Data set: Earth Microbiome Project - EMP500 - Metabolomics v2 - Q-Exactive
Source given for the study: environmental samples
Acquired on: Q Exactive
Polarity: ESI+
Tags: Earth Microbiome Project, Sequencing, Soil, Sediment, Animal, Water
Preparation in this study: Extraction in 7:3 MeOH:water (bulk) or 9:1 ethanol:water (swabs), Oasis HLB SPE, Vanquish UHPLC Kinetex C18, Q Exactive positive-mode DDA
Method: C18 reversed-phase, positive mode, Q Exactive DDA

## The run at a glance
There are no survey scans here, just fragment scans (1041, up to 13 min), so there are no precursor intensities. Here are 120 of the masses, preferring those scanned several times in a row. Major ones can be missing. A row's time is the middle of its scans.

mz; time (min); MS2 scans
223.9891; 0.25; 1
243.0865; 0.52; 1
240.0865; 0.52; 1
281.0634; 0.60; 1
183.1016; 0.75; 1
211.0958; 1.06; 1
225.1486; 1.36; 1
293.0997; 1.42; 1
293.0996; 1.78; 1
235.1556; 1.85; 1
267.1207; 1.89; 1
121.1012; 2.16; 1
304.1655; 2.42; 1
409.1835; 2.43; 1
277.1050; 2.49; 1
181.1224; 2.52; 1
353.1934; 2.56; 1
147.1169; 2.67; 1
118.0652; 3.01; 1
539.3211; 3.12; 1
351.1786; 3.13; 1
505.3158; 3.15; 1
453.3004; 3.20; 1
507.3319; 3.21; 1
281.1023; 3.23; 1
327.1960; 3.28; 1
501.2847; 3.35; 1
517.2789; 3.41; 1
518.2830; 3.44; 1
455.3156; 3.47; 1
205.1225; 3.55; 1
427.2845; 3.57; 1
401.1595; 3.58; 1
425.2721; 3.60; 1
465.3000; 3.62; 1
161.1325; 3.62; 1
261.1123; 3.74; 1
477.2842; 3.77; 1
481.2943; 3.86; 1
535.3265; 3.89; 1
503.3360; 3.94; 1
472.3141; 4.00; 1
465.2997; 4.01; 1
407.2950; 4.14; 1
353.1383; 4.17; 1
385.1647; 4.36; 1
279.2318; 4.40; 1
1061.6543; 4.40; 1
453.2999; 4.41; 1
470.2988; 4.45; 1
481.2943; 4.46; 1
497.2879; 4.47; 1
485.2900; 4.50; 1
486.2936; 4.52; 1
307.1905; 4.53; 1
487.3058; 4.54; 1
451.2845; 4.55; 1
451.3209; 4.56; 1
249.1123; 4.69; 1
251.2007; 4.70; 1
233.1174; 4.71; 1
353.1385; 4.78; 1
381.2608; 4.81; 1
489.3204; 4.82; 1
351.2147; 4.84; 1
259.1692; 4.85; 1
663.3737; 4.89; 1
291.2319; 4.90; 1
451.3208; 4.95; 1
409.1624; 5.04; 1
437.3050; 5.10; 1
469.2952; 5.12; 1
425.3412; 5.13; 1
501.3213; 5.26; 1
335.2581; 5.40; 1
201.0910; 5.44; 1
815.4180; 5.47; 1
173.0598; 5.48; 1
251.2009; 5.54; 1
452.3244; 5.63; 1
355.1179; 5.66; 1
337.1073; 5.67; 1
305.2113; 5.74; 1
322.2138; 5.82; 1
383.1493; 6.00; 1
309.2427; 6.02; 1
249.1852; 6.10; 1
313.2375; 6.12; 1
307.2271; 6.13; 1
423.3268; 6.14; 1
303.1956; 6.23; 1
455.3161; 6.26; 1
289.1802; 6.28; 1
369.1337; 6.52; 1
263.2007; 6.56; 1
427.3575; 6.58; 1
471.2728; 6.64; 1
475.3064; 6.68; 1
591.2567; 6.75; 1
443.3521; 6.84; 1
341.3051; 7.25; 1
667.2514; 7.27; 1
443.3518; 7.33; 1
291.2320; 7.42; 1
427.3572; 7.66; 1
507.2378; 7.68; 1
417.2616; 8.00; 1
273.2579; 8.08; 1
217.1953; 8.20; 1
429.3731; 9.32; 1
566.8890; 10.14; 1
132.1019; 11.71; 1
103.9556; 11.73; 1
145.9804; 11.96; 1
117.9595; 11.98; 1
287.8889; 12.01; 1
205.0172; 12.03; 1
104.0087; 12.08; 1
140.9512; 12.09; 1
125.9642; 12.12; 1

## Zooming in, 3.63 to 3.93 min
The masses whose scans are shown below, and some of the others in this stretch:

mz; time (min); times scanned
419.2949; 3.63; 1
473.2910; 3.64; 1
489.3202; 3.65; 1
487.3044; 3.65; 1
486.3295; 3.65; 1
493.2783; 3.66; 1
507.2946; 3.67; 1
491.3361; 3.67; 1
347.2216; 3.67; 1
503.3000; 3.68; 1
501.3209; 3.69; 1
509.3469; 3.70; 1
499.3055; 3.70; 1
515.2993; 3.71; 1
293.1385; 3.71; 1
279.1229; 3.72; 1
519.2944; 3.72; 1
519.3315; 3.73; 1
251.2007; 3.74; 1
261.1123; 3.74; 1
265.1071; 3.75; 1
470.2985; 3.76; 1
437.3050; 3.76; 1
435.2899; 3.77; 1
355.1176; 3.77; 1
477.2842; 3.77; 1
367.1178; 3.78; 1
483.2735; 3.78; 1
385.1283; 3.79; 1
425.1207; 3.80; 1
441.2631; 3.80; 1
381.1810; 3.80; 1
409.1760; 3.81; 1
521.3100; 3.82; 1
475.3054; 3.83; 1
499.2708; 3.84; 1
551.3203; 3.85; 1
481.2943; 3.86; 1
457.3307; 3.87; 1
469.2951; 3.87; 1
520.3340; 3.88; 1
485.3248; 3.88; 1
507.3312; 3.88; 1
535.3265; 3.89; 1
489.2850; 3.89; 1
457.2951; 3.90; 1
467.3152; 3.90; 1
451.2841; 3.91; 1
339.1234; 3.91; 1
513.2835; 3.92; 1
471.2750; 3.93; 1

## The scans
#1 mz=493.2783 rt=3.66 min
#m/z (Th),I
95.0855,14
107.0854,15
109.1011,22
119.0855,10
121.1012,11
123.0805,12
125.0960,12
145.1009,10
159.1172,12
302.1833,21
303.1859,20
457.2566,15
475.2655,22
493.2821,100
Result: Losses from the precursor: 2 H2O to 457.2566. Fragments with one fitting formula: 125.0960 C8H13O+, 123.0805 C8H11O+, 119.0855 C9H11+, 109.1011 C8H13+, 107.0854 C8H11+, 95.0855 C7H11+. No formula scored well. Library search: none.

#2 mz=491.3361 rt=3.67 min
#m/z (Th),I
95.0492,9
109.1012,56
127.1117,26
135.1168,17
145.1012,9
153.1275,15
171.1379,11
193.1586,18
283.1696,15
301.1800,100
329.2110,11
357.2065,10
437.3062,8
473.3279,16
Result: [M+H-H2O]+ of C29H48O7; a weak lead is Rapisterone C, CCC(CC(O)C(C)(O)C1CCC2(O)C3=CC(=O)C4CC(O)C(O)CC4(C)C3CCC12C)C(C)(C)O or something close to it. Class: Steroids and steroid derivatives.
Ranked candidates: Rapisterone C, CCC(CC(O)C(C)(O)C1CCC2(O)C3=CC(=O)C4CC(O)C(O)CC4(C)C3CCC12C)C(C)(C)O as [M+H-H2O]+: 0.13; C=C(CO)C(CC)CC(O)C(C)C1CCC2(O)C3=CC(=O)C4CC(O)C(O)CC4(C)C3CCC12C as [M+H]+: 0.03; not listed: 0.84
Fragment ions: 95.0492 = C6H7O+; 109.1012 = C8H13+; 127.1117 = C8H15O+; 153.1275 = C10H17O+; 171.1379 = C10H19O2+; 193.1586 = C13H21O+; 301.1800 = C19H25O3+ (loss of C10H22O3); 329.2110 = C21H29O3+ (loss of C8H18O3); 437.3062 = C29H41O3+ (loss of 3 H2O); 473.3279 = C29H45O5+ (loss of H2O)

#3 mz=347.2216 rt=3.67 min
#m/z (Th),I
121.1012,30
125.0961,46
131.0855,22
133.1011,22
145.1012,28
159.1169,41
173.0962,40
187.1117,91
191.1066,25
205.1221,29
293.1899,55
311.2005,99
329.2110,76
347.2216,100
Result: Ion formula C21H31O4+; adduct and structure open.
Ranked candidates for C21H30O4 [M+H]+: CC(=O)C1CCC2C3=CC(=O)C4CC(O)C(O)CC4(C)C3CCC12C: 0.07; CC(=O)C1CCC2C3CC(O)C4=CC(=O)CC(O)C4(C)C3CCC12C: 0.07; CC(=O)C1CCC2C3C(=O)C=C4CC(O)CCC4(C)C3C(O)CC12C: 0.05; not listed: 0.81
Fragment ions: 125.0961 = C8H13O+; 173.0962 = C12H13O+ (loss of C9H18O3); 187.1117 = C13H15O+ (loss of C8H16O3); 191.1066 = C12H15O2+ (loss of C9H16O2); 205.1221 = C13H17O2+ (loss of C8H14O2); 293.1899 = C21H25O+ (loss of 3 H2O); 311.2005 = C21H27O2+ (loss of 2 H2O); 329.2110 = C21H29O3+ (loss of H2O); 347.2216 = precursor

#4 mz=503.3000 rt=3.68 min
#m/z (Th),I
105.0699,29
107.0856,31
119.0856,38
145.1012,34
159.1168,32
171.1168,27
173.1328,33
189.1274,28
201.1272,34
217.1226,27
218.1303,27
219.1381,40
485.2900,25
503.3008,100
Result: Ion formula probably C29H43O7+.
Fragment ions: 105.0699 = C8H9+; 107.0856 = C8H11+; 119.0856 = C9H11+; 189.1274 = C13H17O+; 201.1272 = C14H17O+; 217.1226 = C14H17O2+; 218.1303 = C14H18O2+•; 219.1381 = C14H19O2+; 485.2900 = C29H41O6+ (loss of H2O); 503.3008 = precursor

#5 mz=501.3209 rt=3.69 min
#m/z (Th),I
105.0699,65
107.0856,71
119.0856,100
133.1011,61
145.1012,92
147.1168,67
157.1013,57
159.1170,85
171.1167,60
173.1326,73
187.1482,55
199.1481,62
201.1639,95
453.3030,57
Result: Ion formula C30H45O6+; adduct and structure open.
Fragment ions: 105.0699 = C8H9+; 107.0856 = C8H11+; 119.0856 = C9H11+; 187.1482 = C14H19+; 199.1481 = C15H19+; 201.1639 = C15H21+

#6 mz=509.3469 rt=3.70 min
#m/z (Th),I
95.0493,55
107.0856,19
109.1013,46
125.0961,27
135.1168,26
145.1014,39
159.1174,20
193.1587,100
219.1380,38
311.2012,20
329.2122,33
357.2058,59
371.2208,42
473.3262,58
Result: Comes out with scan 2, and the two masses fit one molecule, C29H48O7, as [M+H-H2O]+ there and [M+H]+ here. That would make the ion C29H49O7+.
Fragment ions: 95.0493 = C6H7O+; 107.0856 = C8H11+; 109.1013 = C8H13+; 125.0961 = C8H13O+; 193.1587 = C13H21O+; 219.1380 = C14H19O2+; 473.3262 = C29H45O5+ (loss of 2 H2O)

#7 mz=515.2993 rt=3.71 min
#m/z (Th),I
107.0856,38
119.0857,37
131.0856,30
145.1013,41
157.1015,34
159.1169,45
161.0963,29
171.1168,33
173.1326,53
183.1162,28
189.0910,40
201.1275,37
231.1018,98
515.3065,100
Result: Fragments with one fitting formula: 119.0857 C9H11+, 107.0856 C8H11+. Candidate ion formulas, none certain: C30H43O7+ 0.38. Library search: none. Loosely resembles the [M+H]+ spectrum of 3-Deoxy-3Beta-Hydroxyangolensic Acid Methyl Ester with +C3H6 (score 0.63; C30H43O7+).

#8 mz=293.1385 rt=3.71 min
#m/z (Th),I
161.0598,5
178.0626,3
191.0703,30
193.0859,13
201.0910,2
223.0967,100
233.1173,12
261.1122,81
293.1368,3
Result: Ion formula C16H21O5+; adduct and structure open.
Fragment ions: 161.0598 = C10H9O2+ (loss of C6H12O3); 191.0703 = C11H11O3+ (loss of C5H10O2); 193.0859 = C11H13O3+ (loss of C5H8O2); 223.0967 = C12H15O4+ (loss of C4H6O); 233.1173 = C14H17O3+ (loss of C2H4O2); 261.1122 = C15H17O4+ (loss of CH4O); 293.1368 = precursor

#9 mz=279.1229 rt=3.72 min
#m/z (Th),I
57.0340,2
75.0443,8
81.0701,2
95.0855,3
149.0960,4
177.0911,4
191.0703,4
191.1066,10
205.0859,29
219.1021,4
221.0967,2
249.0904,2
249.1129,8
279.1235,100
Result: Ion formula C15H19O5+; adduct and structure open.
Fragment ions: 57.0340 = C3H5O+; 75.0443 = C3H7O2+; 81.0701 = C6H9+ (loss of C9H10O5); 95.0855 = C7H11+ (loss of C8H8O5); 149.0960 = C10H13O+ (loss of C5H6O4); 177.0911 = C11H13O2+ (loss of C4H6O3); 191.0703 = C11H11O3+ (loss of C4H8O2); 191.1066 = C12H15O2+ (loss of C3H4O3); 205.0859 = C12H13O3+ (loss of C3H6O2); 219.1021 = C13H15O3+ (loss of C2H4O2); 249.1129 = C14H17O4+ (loss of CH2O); 279.1235 = precursor

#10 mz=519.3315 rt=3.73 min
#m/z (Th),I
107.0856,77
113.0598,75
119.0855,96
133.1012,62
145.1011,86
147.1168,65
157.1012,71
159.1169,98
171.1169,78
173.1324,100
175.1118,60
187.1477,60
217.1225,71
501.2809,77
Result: Level 3: related to the [M+H]+ ion of 11-Anhydro-16-oxoalisol A, CC(CC(O)C(O)C(C)(C)O)C1=C2C=CC3C4(C)CCC(=O)C(C)(C)C4CCC3(C)C2(C)CC1=O, with +O2 (+31.9898 Da). Formula C30H46O7, [M+H]+. The formula is firmer than the structure.
Fragment ions: 107.0856 = C8H11+; 113.0598 = C6H9O2+; 119.0855 = C9H11+; 175.1118 = C12H15O+; 187.1477 = C14H19+; 217.1225 = C14H17O2+

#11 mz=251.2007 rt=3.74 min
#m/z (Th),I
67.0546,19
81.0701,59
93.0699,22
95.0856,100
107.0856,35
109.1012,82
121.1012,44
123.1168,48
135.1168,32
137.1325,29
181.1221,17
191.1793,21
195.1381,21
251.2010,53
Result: Ion formula C16H27O2+; adduct and structure open. Class: Fatty Acyls.
Fragment ions: 67.0546 = C5H7+ (loss of C11H20O2); 81.0701 = C6H9+ (loss of C10H18O2); 93.0699 = C7H9+ (loss of C9H18O2); 95.0856 = C7H11+ (loss of C9H16O2); 107.0856 = C8H11+ (loss of C8H16O2); 109.1012 = C8H13+ (loss of C8H14O2); 123.1168 = C9H15+ (loss of C7H12O2); 137.1325 = C10H17+ (loss of C6H10O2); 181.1221 = C11H17O2+ (loss of C5H10); 191.1793 = C14H23+ (loss of C2H4O2); 195.1381 = C12H19O2+ (loss of C4H8); 251.2010 = precursor

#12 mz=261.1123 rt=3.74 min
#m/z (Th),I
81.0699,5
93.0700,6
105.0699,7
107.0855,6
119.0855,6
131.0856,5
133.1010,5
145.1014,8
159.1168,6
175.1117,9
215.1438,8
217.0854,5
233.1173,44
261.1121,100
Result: Ion formula C15H17O4+; adduct and structure open.
Fragment ions: 81.0699 = C6H9+ (loss of C9H8O4); 93.0700 = C7H9+ (loss of C8H8O4); 105.0699 = C8H9+ (loss of C7H8O4); 107.0855 = C8H11+ (loss of C7H6O4); 119.0855 = C9H11+ (loss of C6H6O4); 175.1117 = C12H15O+ (loss of C3H2O3); 217.0854 = C13H13O3+ (loss of C2H4O); 233.1173 = C14H17O3+ (loss of CO); 261.1121 = precursor

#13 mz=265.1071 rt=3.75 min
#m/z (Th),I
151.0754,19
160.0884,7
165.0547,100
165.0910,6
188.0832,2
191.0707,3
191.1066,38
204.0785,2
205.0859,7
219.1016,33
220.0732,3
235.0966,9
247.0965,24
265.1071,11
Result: Ion formula C14H17O5+; adduct and structure open.
Fragment ions: 151.0754 = C9H11O2+ (loss of C5H6O3); 165.0547 = C9H9O3+ (loss of C5H8O2); 165.0910 = C10H13O2+ (loss of C4H4O3); 191.1066 = C12H15O2+ (loss of C2H2O3); 205.0859 = C12H13O3+ (loss of C2H4O2); 219.1016 = C13H15O3+ (loss of CH2O2); 235.0966 = C13H15O4+ (loss of CH2O); 247.0965 = C14H15O4+ (loss of H2O); 265.1071 = precursor

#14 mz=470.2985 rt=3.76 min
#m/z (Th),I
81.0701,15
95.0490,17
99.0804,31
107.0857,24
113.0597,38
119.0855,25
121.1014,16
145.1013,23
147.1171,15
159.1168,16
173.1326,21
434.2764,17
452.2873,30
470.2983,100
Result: Losses from the precursor: H2O to 452.2873, 2 H2O to 434.2764. Fragments with one fitting formula: 119.0855 C9H11+, 113.0597 C6H9O2+, 107.0857 C8H11+, 99.0804 C6H11O+, 95.0490 C6H7O+, 81.0701 C6H9+. No formula scored well. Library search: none.

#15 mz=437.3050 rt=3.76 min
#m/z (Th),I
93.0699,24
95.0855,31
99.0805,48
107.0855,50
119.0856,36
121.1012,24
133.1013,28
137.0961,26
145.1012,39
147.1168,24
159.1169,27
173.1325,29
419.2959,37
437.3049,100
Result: Ion formula C29H41O3+; adduct and structure open.
Fragment ions: 93.0699 = C7H9+; 95.0855 = C7H11+; 99.0805 = C6H11O+; 107.0855 = C8H11+; 119.0856 = C9H11+; 137.0961 = C9H13O+; 419.2959 = C29H39O2+ (loss of H2O); 437.3049 = precursor

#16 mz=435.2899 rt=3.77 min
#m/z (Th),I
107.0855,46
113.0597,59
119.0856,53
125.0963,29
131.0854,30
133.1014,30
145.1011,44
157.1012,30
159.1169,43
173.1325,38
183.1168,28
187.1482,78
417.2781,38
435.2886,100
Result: Ion formula probably C29H39O3+.
Fragment ions: 107.0855 = C8H11+; 113.0597 = C6H9O2+; 119.0856 = C9H11+; 125.0963 = C8H13O+; 183.1168 = C14H15+; 187.1482 = C14H19+; 417.2781 = C29H37O2+ (loss of H2O); 435.2886 = precursor

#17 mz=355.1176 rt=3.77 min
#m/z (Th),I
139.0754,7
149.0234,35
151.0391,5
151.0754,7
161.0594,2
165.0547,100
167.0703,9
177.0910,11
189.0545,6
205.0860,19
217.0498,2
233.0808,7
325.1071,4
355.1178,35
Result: Ion formula C20H19O6+; adduct and structure open.
Fragment ions: 139.0754 = C8H11O2+; 149.0234 = C8H5O3+; 151.0391 = C8H7O3+; 151.0754 = C9H11O2+; 165.0547 = C9H9O3+ (loss of C11H10O3); 167.0703 = C9H11O3+ (loss of C11H8O3); 177.0910 = C11H13O2+ (loss of C9H6O4); 189.0545 = C11H9O3+ (loss of C9H10O3); 205.0860 = C12H13O3+ (loss of C8H6O3); 233.0808 = C13H13O4+ (loss of C7H6O2); 355.1178 = precursor

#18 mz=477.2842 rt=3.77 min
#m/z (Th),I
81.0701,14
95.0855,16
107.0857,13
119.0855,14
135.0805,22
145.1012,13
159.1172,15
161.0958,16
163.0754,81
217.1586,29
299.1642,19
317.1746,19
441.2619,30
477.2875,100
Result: Losses from the precursor: 2 H2O to 441.2619. Fragments with one fitting formula: 161.0958 C11H13O+, 135.0805 C9H11O+, 119.0855 C9H11+, 107.0857 C8H11+, 95.0855 C7H11+, 81.0701 C6H9+. No formula scored well. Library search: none.

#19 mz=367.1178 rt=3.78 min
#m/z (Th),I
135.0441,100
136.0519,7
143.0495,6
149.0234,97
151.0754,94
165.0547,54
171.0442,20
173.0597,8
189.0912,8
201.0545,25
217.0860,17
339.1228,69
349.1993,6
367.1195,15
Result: Ion formula C21H19O6+; adduct and structure open.
Fragment ions: 135.0441 = C8H7O2+; 143.0495 = C10H7O+; 149.0234 = C8H5O3+; 151.0754 = C9H11O2+; 165.0547 = C9H9O3+; 171.0442 = C11H7O2+ (loss of C10H12O4); 173.0597 = C11H9O2+ (loss of C10H10O4); 189.0912 = C12H13O2+ (loss of C9H6O4); 201.0545 = C12H9O3+ (loss of C9H10O3); 217.0860 = C13H13O3+ (loss of C8H6O3); 339.1228 = C20H19O5+ (loss of CO); 367.1195 = precursor

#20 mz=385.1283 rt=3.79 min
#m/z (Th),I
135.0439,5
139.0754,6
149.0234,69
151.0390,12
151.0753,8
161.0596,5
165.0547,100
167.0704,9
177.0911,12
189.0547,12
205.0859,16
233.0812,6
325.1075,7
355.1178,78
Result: Ion formula C21H21O7+; adduct and structure open.
Fragment ions: 135.0439 = C8H7O2+; 139.0754 = C8H11O2+; 149.0234 = C8H5O3+; 151.0390 = C8H7O3+; 151.0753 = C9H11O2+; 161.0596 = C10H9O2+; 165.0547 = C9H9O3+; 167.0704 = C9H11O3+; 177.0911 = C11H13O2+; 189.0547 = C11H9O3+ (loss of C10H12O4); 205.0859 = C12H13O3+ (loss of C9H8O4); 233.0812 = C13H13O4+ (loss of C8H8O3); 325.1075 = C19H17O5+ (loss of C2H4O2); 355.1178 = C20H19O6+ (loss of CH2O)

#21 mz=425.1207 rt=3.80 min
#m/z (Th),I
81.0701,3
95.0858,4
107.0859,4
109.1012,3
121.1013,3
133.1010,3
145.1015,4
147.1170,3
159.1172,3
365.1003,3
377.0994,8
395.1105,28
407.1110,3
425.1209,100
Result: Ion formula probably C21H22NaO8+.
Fragment ions: 81.0701 = C6H9+; 95.0858 = C7H11+; 107.0859 = C8H11+; 109.1012 = C8H13+; 365.1003 = C19H18NaO6+ (loss of C2H4O2); 377.0994 = C20H18NaO6+ (loss of CH4O2); 395.1105 = C20H20NaO7+ (loss of CH2O); 407.1110 = C21H20NaO7+ (loss of H2O); 425.1209 = precursor

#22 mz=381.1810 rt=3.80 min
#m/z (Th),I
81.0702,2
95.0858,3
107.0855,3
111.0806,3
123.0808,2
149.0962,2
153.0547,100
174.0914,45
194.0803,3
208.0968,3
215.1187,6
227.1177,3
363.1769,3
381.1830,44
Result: Likely formula C22H24N2O4 ([M+H]+, ion C22H25N2O4+).
Fragment ions: 153.0547 = C8H9O3+; 174.0914 = C11H12NO+; 215.1187 = C13H15N2O+ (loss of C9H10O3); 381.1830 = precursor

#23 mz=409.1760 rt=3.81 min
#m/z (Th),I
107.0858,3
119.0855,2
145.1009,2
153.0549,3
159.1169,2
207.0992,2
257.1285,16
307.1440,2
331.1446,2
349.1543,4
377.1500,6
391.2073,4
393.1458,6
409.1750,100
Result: Ion formula probably C23H25N2O5+.
Ranked candidates for C23H24N2O5 [M+H]+: Bleekerine, COC(=O)C1=COC(C)C2C[n+]3ccc4c([n-]c5cc(OC)c(OC)cc54)c3CC12: 0.15; 10-Acetoxyscandine, C=CC12C=CCN3CCC4(c5cc(OC(C)=O)ccc5NC(=O)C4(C(=O)OC)C1)C32: 0.10; not listed: 0.75
Fragment ions: 107.0858 = C8H11+; 119.0855 = C9H11+; 153.0549 = C8H9O3+; 257.1285 = C15H17N2O2+ (loss of C8H8O3); 307.1440 = C19H19N2O2+ (loss of C4H6O3); 331.1446 = C21H19N2O2+ (loss of C2H6O3); 349.1543 = C21H21N2O3+ (loss of C2H4O2); 377.1500 = C22H21N2O4+ (loss of CH4O); 393.1458 = C22H21N2O5+ (loss of CH4); 409.1750 = precursor

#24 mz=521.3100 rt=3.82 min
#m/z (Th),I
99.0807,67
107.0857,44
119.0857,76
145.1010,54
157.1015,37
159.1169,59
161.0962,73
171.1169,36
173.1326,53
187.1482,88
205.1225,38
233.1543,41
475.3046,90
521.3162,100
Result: Losses from the precursor: CH2O2 to 475.3046. Candidate ion formulas, none certain: C29H45O8+ 0.79. Under C29H45O8+: assigned ions: 475.3046 C28H43O6+, 233.1543 C15H21O2+, 205.1225 C13H17O2+, 187.1482 C14H19+, 161.0962 C11H13O+, 119.0857 C9H11+, 107.0857 C8H11+, 99.0807 C6H11O+. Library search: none. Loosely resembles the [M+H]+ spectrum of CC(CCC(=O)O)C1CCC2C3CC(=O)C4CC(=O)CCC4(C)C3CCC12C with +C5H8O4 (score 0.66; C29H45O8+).

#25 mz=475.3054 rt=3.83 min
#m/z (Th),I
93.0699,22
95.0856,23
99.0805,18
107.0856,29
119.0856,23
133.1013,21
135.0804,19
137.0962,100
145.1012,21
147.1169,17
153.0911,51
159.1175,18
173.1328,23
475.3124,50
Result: Ion formula C28H43O6+; adduct and structure open.
Fragment ions: 93.0699 = C7H9+; 95.0856 = C7H11+; 99.0805 = C6H11O+; 107.0856 = C8H11+; 119.0856 = C9H11+; 135.0804 = C9H11O+; 137.0962 = C9H13O+; 153.0911 = C9H13O2+

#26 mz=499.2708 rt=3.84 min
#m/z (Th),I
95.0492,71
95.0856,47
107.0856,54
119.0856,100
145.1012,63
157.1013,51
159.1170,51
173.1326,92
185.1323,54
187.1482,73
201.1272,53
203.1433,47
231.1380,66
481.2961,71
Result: Fragments with one fitting formula: 119.0856 C9H11+, 107.0856 C8H11+, 95.0856 C7H11+, 95.0492 C6H7O+. Candidate ion formulas, none certain: C30H35N4O3+ 0.20; C29H39O7+ 0.16. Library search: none.

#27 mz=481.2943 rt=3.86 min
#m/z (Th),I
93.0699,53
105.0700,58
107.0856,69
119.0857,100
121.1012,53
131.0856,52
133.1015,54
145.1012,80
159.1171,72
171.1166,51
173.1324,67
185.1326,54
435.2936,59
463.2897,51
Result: Fragments with one fitting formula: 119.0857 C9H11+, 107.0856 C8H11+, 105.0700 C8H9+, 93.0699 C7H9+. Candidate ion formulas, none certain: C30H41O5+ 0.31. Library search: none. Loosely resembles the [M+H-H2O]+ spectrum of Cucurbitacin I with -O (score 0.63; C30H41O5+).

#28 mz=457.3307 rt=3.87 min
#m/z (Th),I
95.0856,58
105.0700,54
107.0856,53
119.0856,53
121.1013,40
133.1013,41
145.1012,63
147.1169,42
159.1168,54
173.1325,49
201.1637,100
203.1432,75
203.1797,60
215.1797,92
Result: Ion formula probably C29H45O4+. A better scan would help confirm this.
Fragment ions: 95.0856 = C7H11+; 105.0700 = C8H9+; 107.0856 = C8H11+; 119.0856 = C9H11+; 201.1637 = C15H21+; 203.1432 = C14H19O+; 203.1797 = C15H23+; 215.1797 = C16H23+

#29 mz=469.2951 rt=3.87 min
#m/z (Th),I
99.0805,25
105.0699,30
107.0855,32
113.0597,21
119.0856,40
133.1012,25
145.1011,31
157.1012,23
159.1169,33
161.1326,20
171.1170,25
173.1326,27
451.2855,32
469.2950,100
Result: Ion formula probably C29H41O5+.
Fragment ions: 99.0805 = C6H11O+; 105.0699 = C8H9+; 107.0855 = C8H11+; 113.0597 = C6H9O2+; 119.0856 = C9H11+; 451.2855 = C29H39O4+ (loss of H2O); 469.2950 = precursor

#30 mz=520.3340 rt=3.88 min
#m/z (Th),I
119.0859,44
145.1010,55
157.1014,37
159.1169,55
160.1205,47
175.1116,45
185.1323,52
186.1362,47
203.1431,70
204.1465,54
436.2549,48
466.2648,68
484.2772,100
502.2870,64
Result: Ion formula C22H50NO12+; adduct and structure open. Class: Organooxygen compounds. A better scan would help confirm this.
Fragment ions: 119.0859 = C9H11+; 175.1116 = C12H15O+; 185.1323 = C14H17+; 203.1431 = C14H19O+; 436.2549 = C20H38NO9+

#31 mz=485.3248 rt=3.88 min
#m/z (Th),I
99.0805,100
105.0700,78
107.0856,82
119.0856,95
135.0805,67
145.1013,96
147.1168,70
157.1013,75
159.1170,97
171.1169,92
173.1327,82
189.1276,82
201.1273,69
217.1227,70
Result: Ion formula C30H45O5+; adduct and structure open.
Fragment ions: 99.0805 = C6H11O+; 105.0700 = C8H9+; 107.0856 = C8H11+; 119.0856 = C9H11+; 135.0805 = C9H11O+; 189.1276 = C13H17O+; 201.1273 = C14H17O+; 217.1227 = C14H17O2+

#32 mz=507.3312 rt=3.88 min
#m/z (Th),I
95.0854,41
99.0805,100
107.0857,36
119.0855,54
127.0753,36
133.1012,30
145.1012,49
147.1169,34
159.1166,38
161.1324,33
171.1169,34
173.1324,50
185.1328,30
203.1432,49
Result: Likely formula C29H46O7 ([M+H]+, ion C29H47O7+).
Fragment ions: 95.0854 = C7H11+; 99.0805 = C6H11O+; 107.0857 = C8H11+; 119.0855 = C9H11+; 127.0753 = C7H11O2+; 185.1328 = C14H17+; 203.1432 = C14H19O+

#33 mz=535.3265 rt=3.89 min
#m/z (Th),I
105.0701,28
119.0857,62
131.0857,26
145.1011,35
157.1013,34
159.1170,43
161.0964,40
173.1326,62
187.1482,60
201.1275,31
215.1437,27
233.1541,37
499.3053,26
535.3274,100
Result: Ion formula C30H47O8+; adduct and structure open.
Fragment ions: 105.0701 = C8H9+; 119.0857 = C9H11+; 161.0964 = C11H13O+; 187.1482 = C14H19+; 201.1275 = C14H17O+; 215.1437 = C15H19O+; 233.1541 = C15H21O2+; 499.3053 = C30H43O6+ (loss of 2 H2O); 535.3274 = precursor

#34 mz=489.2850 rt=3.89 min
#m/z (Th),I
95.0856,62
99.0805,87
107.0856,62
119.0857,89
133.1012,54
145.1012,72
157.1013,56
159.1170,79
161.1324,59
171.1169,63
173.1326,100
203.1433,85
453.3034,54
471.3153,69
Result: Ion formula probably C28H41O7+. This ion alone may not settle the call.
Fragment ions: 95.0856 = C7H11+; 99.0805 = C6H11O+; 107.0856 = C8H11+; 119.0857 = C9H11+; 203.1433 = C14H19O+

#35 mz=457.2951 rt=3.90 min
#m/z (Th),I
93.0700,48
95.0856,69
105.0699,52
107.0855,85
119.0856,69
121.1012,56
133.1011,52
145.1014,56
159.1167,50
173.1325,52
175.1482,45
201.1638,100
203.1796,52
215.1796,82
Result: Ion formula C28H41O5+; adduct and structure open.
Fragment ions: 93.0700 = C7H9+; 95.0856 = C7H11+; 105.0699 = C8H9+; 107.0855 = C8H11+; 119.0856 = C9H11+; 175.1482 = C13H19+; 201.1638 = C15H21+; 203.1796 = C15H23+; 215.1796 = C16H23+

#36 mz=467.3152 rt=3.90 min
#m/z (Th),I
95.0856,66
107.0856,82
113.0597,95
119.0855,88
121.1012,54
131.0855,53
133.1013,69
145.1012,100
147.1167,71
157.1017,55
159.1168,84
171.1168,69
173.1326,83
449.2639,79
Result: Ion formula C30H43O4+; adduct and structure open. Class: Prenol lipids.
Fragment ions: 95.0856 = C7H11+; 107.0856 = C8H11+; 113.0597 = C6H9O2+; 119.0855 = C9H11+

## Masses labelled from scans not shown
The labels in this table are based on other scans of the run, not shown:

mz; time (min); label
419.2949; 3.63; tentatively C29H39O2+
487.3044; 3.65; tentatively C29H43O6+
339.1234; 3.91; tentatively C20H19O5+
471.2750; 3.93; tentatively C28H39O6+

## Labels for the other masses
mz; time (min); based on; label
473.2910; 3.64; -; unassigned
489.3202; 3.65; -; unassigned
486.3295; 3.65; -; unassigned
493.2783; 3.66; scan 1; unassigned
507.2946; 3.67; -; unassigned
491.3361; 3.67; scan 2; tentatively Rapisterone C or an isomer, C29H48O7 [M+H-H2O]+
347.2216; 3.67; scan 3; C21H31O4+
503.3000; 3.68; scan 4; tentatively C29H43O7+
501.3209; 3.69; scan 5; C30H45O6+
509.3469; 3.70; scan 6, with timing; probably [M+H]+ of the molecule that gives 491.3361 (tentatively Rapisterone C or an isomer)
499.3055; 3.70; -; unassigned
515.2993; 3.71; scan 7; unassigned
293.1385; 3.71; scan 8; C16H21O5+
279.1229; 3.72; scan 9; C15H19O5+
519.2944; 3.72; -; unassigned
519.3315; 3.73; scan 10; probably C30H46O7 [M+H]+
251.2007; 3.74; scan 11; C16H27O2+
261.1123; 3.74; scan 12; C15H17O4+
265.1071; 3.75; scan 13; C14H17O5+
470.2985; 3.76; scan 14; unassigned
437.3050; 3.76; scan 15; C29H41O3+
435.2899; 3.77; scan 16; tentatively C29H39O3+
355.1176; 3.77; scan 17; C20H19O6+
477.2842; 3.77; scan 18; unassigned
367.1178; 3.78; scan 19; C21H19O6+
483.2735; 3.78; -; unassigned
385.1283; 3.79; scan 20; C21H21O7+
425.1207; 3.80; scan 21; tentatively C21H22NaO8+
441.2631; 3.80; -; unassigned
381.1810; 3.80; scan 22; probably C22H24N2O4 [M+H]+
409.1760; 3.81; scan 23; tentatively C23H25N2O5+
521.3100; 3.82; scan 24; unassigned
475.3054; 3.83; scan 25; C28H43O6+
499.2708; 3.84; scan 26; unassigned
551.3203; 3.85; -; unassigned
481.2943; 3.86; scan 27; unassigned
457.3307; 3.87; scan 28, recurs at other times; tentatively C29H45O4+ (perhaps background, or a peak's tail)
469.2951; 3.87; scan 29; tentatively C29H41O5+
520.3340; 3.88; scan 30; probably C22H50NO12+
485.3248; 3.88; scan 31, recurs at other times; C30H45O5+ (perhaps background, or a peak's tail)
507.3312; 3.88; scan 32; probably C29H46O7 [M+H]+
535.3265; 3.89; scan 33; C30H47O8+
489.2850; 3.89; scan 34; tentatively C28H41O7+
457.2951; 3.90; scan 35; C28H41O5+
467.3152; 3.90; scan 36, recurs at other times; C30H43O4+ (perhaps background, or a peak's tail)
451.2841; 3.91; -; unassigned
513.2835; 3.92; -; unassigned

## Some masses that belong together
- At 3.67 min, 2 masses probably come from one molecule, tentatively Rapisterone C or an isomer (C29H48O7): 491.3361 [M+H-H2O]+ and 509.3469 [M+H]+.